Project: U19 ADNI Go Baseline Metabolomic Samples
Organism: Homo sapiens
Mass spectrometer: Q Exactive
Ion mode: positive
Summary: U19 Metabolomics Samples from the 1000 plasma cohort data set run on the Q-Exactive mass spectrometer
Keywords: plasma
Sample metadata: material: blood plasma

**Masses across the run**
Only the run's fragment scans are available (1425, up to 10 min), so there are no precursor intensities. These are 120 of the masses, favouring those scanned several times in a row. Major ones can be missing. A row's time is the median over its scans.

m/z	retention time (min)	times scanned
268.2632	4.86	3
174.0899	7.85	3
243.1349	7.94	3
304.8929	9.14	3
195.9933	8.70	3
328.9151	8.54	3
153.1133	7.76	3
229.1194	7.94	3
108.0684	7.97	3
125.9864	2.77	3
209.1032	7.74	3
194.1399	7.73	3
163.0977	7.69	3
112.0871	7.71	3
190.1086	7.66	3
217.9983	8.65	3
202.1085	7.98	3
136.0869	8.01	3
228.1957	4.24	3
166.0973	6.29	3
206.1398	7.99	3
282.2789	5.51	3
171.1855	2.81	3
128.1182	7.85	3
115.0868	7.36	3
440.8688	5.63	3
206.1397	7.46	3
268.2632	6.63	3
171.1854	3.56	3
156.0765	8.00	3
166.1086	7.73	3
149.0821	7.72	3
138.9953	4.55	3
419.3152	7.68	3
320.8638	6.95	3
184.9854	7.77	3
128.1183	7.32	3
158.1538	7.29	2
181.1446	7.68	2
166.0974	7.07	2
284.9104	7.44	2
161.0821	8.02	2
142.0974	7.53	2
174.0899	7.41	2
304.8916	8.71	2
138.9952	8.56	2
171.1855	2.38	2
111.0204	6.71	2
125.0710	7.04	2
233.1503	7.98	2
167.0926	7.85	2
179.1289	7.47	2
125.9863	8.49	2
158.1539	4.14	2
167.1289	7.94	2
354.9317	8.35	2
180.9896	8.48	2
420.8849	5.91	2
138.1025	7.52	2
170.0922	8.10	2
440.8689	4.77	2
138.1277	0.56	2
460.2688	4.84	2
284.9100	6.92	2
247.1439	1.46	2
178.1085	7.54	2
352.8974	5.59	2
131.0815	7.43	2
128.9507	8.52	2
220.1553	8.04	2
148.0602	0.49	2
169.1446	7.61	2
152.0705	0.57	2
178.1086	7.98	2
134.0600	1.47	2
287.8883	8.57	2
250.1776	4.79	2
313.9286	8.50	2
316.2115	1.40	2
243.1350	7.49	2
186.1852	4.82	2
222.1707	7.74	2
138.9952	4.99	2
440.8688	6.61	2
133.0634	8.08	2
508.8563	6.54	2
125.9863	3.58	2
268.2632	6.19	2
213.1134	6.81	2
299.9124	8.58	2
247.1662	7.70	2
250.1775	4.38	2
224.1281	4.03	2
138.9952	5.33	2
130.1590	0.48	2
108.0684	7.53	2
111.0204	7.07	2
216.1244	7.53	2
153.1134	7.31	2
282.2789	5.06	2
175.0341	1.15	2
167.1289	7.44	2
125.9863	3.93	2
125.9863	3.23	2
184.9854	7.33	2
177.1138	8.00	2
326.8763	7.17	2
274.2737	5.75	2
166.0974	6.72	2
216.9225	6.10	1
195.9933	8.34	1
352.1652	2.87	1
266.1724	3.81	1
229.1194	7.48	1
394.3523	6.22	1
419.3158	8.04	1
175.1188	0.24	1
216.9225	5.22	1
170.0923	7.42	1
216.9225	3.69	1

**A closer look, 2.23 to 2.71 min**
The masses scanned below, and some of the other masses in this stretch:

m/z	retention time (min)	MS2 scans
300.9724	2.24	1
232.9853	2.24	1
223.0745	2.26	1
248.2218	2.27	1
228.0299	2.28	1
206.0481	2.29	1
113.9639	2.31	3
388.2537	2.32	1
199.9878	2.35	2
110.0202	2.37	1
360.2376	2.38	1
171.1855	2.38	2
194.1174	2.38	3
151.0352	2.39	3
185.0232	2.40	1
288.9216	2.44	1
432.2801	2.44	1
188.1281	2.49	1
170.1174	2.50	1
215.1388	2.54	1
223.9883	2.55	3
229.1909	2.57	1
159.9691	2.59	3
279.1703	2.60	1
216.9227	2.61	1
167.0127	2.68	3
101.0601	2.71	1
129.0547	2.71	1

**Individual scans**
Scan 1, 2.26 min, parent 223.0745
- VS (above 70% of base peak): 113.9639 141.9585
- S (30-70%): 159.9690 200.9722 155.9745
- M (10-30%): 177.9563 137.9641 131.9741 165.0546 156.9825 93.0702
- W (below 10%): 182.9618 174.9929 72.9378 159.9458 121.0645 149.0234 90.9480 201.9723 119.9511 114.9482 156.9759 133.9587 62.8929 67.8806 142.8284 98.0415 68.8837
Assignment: Fragments with one fitting formula: 121.0645 C8H9O+, 93.0702 C7H9+.

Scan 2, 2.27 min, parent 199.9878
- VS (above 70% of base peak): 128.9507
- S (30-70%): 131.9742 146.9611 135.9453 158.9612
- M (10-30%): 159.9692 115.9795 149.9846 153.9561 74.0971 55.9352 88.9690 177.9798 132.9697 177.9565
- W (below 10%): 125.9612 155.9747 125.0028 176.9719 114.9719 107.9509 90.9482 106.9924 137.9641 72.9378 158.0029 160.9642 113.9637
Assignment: Reads as inorganic or metal-containing ion. Confidence 0.80.

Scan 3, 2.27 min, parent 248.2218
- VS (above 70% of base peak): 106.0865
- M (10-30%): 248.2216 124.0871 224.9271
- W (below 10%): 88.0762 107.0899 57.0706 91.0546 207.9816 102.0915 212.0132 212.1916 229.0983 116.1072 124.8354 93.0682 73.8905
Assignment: Ion C13H30NO3+, likely [M+H]+ of C13H29NO3; structure open. Confidence 0.79. Class: Organonitrogen compounds.
Peak assignments: 57.0706 C4H9+; 88.0762 C4H10NO+; 91.0546 C7H7+; 102.0915 C5H12NO+; 106.0865 C4H12NO2+; 248.2216 precursor

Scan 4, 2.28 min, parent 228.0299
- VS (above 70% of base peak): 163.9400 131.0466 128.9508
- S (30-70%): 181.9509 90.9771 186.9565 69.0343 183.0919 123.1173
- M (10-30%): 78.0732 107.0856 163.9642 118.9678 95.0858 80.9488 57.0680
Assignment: Unassigned.

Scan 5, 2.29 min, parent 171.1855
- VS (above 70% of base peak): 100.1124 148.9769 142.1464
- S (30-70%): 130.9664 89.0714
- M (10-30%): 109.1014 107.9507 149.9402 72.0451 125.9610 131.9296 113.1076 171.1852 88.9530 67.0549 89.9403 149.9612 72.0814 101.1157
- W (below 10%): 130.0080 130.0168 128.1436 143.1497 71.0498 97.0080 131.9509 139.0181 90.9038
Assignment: Composition C10H23N2+; not identified further. This scan alone may not settle the call. Much of the strong signal is not assigned to this ion.

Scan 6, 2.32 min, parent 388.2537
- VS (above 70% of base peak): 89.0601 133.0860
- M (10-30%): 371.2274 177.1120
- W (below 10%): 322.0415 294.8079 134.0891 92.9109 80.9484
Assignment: [M+NH4]+ of C16H34O9, probably Octaethylene glycol, OCCOCCOCCOCCOCCOCCOCCOCCO. Confidence 0.89. Class: Organooxygen compounds.
Peak assignments: 89.0601 C4H9O2+ (*CCOCCO); 133.0860 C6H13O3+ (*CCOCCOCCO); 177.1120 C8H17O4+ (*CCOCCOCCOCCO); 371.2274 C16H35O9+ (NH3 lost)
Chance of each structure for C16H34O9 [M+NH4]+: Octaethylene glycol, OCCOCCOCCOCCOCCOCCOCCOCCO 0.89; something else 0.11

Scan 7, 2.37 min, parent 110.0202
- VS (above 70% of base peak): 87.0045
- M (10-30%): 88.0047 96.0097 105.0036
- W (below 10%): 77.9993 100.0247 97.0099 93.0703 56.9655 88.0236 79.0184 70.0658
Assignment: Reads as inorganic or metal-containing ion. Confidence 0.91.

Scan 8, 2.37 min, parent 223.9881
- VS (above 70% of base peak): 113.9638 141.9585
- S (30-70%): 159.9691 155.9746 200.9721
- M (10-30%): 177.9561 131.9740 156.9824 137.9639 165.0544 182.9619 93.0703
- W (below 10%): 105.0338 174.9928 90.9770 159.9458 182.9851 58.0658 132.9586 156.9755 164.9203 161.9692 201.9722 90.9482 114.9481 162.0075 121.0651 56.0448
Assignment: Reads as inorganic or metal-containing ion. Confidence 0.80.

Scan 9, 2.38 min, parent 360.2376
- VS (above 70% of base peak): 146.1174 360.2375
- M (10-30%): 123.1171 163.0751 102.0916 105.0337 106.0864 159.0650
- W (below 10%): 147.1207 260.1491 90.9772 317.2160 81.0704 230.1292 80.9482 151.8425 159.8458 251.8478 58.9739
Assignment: Ion formula probably C18H34NO6+. This scan alone may not settle the call. Confidence 0.71.
Peak assignments: 81.0704 C6H9+; 102.0916 C5H12NO+; 105.0337 C7H5O+; 106.0864 C4H12NO2+; 123.1171 C9H15+; 146.1174 C7H16NO2+; 159.0650 C7H11O4+; 163.0751 C10H11O2+; 260.1491 C12H22NO5+; 360.2375 precursor
Chance of each structure for C18H33NO6 [M+H]+: CC(C)(O)CON1C(C)(C)CC(OC(=O)CCCC(=O)O)CC1(C)C 0.08; COC(=O)CCC(=O)OC1CC(C)(C)N(OCC(C)(C)O)C(C)(C)C1 0.03; CC1(C)CC(O)CC(C)(C)N1CCOC(=O)CCCC(=O)OCCO (in silico) 0.03; something else 0.86

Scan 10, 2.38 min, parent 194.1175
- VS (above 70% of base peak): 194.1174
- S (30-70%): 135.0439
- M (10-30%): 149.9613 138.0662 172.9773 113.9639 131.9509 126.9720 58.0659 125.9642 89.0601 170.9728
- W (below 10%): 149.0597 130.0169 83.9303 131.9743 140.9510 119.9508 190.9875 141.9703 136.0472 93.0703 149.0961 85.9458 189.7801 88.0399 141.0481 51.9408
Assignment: Composition C11H16NO2+; not identified further. This scan alone may not settle the call.

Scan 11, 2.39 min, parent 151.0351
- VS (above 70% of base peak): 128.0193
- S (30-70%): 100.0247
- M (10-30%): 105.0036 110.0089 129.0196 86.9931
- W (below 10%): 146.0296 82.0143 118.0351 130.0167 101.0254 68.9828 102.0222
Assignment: Likely magnesium adduct ion: MgC5H7N2O2+. Confidence 0.79.

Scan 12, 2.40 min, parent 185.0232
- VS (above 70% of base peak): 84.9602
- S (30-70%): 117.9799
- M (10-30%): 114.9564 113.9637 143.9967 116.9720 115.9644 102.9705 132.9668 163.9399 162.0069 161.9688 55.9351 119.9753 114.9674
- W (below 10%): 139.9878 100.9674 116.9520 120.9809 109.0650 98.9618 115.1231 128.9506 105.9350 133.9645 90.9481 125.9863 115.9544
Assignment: Reads as inorganic or metal-containing ion. Confidence 0.80.

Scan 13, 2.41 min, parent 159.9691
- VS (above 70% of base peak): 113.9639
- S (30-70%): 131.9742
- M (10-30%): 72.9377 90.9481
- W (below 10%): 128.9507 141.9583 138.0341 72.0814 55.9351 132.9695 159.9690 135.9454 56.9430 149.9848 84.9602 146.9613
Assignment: Reads as inorganic or metal-containing ion. Confidence 0.80.

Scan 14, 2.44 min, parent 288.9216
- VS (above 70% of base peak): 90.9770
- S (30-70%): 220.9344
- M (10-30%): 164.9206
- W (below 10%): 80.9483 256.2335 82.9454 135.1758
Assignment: Reads as inorganic or metal-containing ion. Confidence 0.80.

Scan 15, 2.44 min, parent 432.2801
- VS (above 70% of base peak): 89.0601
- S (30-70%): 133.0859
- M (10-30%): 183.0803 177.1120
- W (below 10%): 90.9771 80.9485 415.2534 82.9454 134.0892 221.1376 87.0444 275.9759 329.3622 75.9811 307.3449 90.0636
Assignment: [M+NH4]+ of C18H38O10, probably Nonaethylene glycol, OCCOCCOCCOCCOCCOCCOCCOCCOCCO. Confidence 0.85. Class: Organooxygen compounds.
Peak assignments: 87.0444 C4H7O2+; 89.0601 C4H9O2+ (*CCOCCO); 133.0859 C6H13O3+ (*CCOCCOCCO); 177.1120 C8H17O4+ (*CCOCCOCCOCCO); 183.0803 C13H11O+; 221.1376 C10H21O5+ (*CCOCCOCCOCCOCCO); 415.2534 C18H39O10+ (NH3 lost)
Chance of each structure for C18H38O10 [M+NH4]+: Nonaethylene glycol, OCCOCCOCCOCCOCCOCCOCCOCCOCCO 0.85; something else 0.15

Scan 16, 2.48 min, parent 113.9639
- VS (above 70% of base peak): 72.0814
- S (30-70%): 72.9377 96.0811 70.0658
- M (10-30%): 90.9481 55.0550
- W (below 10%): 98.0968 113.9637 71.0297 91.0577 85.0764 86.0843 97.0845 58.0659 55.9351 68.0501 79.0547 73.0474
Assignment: Likely iron adduct ion: FeC2H4NO+. This scan alone may not settle the call. Confidence 0.95.

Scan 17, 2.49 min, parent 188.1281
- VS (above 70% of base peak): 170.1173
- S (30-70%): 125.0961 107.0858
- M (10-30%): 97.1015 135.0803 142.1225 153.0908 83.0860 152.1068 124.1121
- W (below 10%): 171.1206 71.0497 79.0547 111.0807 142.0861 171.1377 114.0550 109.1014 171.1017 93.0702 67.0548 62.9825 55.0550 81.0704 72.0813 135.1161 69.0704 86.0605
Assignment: Tentatively 9-amino-9-oxononanoic acid, NC(=O)CCCCCCCC(=O)O (C9H17NO3, [M+H]+). Confidence 0.51. Class: Fatty Acyls.
Peak assignments: 55.0550 C4H7+; 67.0548 C5H7+; 71.0497 C4H7O+; 79.0547 C6H7+; 83.0860 C6H11+; 93.0702 C7H9+; 97.1015 C7H13+ (C2H5NO3 lost); 107.0858 C8H11+; 109.1014 C8H13+ (CH5NO3 lost); 111.0807 C7H11O+ (C2H7NO2 lost); 114.0550 C5H8NO2+ (C4H10O lost); 124.1121 C8H14N+ (CH2O2 + H2O lost); 125.0961 C8H13O+ (CH5NO2 lost); 135.0803 C9H11O+ (2 H2O + NH3 lost); 142.0861 C7H12NO2+ (C2H6O lost); 142.1225 C8H16NO+ (CH2O2 lost); 152.1068 C9H14NO+ (2 H2O lost); 153.0908 C9H13O2+ (H2O + NH3 lost); 170.1173 C9H16NO2+ (H2O lost); 171.1017 C9H15O3+ (NH3 lost)
Chance of each structure for C9H17NO3 [M+H]+: 9-amino-9-oxononanoic acid, NC(=O)CCCCCCCC(=O)O 0.51; 8-amino-7-oxononanoic acid, CC(N)C(=O)CCCCCC(=O)O 0.07; 8-amino-2-methyl-8-oxooctanoic acid, CC(CCCCCC(N)=O)C(=O)O 0.05; something else 0.37

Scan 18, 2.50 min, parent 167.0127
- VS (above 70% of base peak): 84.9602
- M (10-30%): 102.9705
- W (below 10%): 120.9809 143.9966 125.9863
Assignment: Reads as inorganic or metal-containing ion. Confidence 0.80.

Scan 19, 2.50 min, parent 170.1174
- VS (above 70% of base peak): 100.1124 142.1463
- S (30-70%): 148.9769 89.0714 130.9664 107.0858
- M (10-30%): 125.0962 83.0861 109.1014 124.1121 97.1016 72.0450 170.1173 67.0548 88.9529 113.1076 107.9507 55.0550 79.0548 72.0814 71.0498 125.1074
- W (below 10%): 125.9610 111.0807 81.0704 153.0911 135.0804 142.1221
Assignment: Appears at about the same time as scan 17, and together they fit one molecule, C9H17NO3, as [M+H]+ there and [M+H-H2O]+ here. The ion is then C9H16NO2+.
Peak assignments: 55.0550 C4H7+; 67.0548 C5H7+; 71.0498 C4H7O+ (C5H9NO lost); 72.0450 C3H6NO+ (C6H10O lost); 72.0814 C4H10N+ (C5H6O2 lost); 79.0548 C6H7+ (C3H9NO2 lost); 81.0704 C6H9+ (C3H7NO2 lost); 83.0861 C6H11+ (C3H5NO2 lost); 97.1016 C7H13+ (C2H3NO2 lost); 100.1124 C6H14N+ (C3H2O2 lost); 107.0858 C8H11+ (CH5NO2 lost); 109.1014 C8H13+ (CH3NO2 lost); 111.0807 C7H11O+ (C2H5NO lost); 124.1121 C8H14N+ (CH2O2 lost); 125.0962 C8H13O+ (CH3NO lost); 135.0804 C9H11O+ (H2O + NH3 lost); 142.1221 C8H16NO+ (CO lost); 153.0911 C9H13O2+ (NH3 lost); 170.1173 precursor

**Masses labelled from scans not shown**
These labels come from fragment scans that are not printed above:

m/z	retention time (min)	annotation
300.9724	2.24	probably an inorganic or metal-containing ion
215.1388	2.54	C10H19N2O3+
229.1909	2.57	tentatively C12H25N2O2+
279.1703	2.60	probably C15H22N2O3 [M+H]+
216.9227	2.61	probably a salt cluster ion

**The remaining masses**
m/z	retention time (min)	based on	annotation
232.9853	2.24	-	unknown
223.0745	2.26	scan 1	unknown
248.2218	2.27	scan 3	probably C13H29NO3 [M+H]+
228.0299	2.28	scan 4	unknown
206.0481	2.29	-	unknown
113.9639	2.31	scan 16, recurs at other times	probably an iron adduct ion (perhaps background, or a peak's tail)
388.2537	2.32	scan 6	likely Octaethylene glycol, C16H34O9 [M+NH4]+, usually a lab contaminant
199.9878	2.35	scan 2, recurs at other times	probably an inorganic or metal-containing ion (perhaps background, or a peak's tail)
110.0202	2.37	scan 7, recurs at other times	probably an inorganic or metal-containing ion (perhaps background, or a peak's tail)
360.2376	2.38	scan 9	tentatively C18H34NO6+
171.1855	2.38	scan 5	probably C10H23N2+ (the spectrum may be mixed)
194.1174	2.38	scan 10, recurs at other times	probably C11H16NO2+ (perhaps background, or a peak's tail)
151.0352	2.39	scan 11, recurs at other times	probably a magnesium adduct ion (perhaps background, or a peak's tail)
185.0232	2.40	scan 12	probably an inorganic or metal-containing ion
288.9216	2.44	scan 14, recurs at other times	probably an inorganic or metal-containing ion (perhaps background, or a peak's tail)
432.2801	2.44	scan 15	likely Nonaethylene glycol, C18H38O10 [M+NH4]+, usually a lab contaminant
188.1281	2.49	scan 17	tentatively 9-amino-9-oxononanoic acid, C9H17NO3 [M+H]+
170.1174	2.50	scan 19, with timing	probably [M+H-H2O]+ of the molecule that gives 188.1281 (tentatively 9-amino-9-oxononanoic acid)
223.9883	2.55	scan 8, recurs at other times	probably an inorganic or metal-containing ion (perhaps background, or a peak's tail)
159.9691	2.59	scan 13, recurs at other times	probably an inorganic or metal-containing ion (perhaps background, or a peak's tail)
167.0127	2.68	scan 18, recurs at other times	probably an inorganic or metal-containing ion (perhaps background, or a peak's tail)
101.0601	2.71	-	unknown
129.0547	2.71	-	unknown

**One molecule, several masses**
- At 2.49 min, 2 masses probably come from one molecule, tentatively 9-amino-9-oxononanoic acid (C9H17NO3): 188.1281 [M+H]+ and 170.1174 [M+H-H2O]+.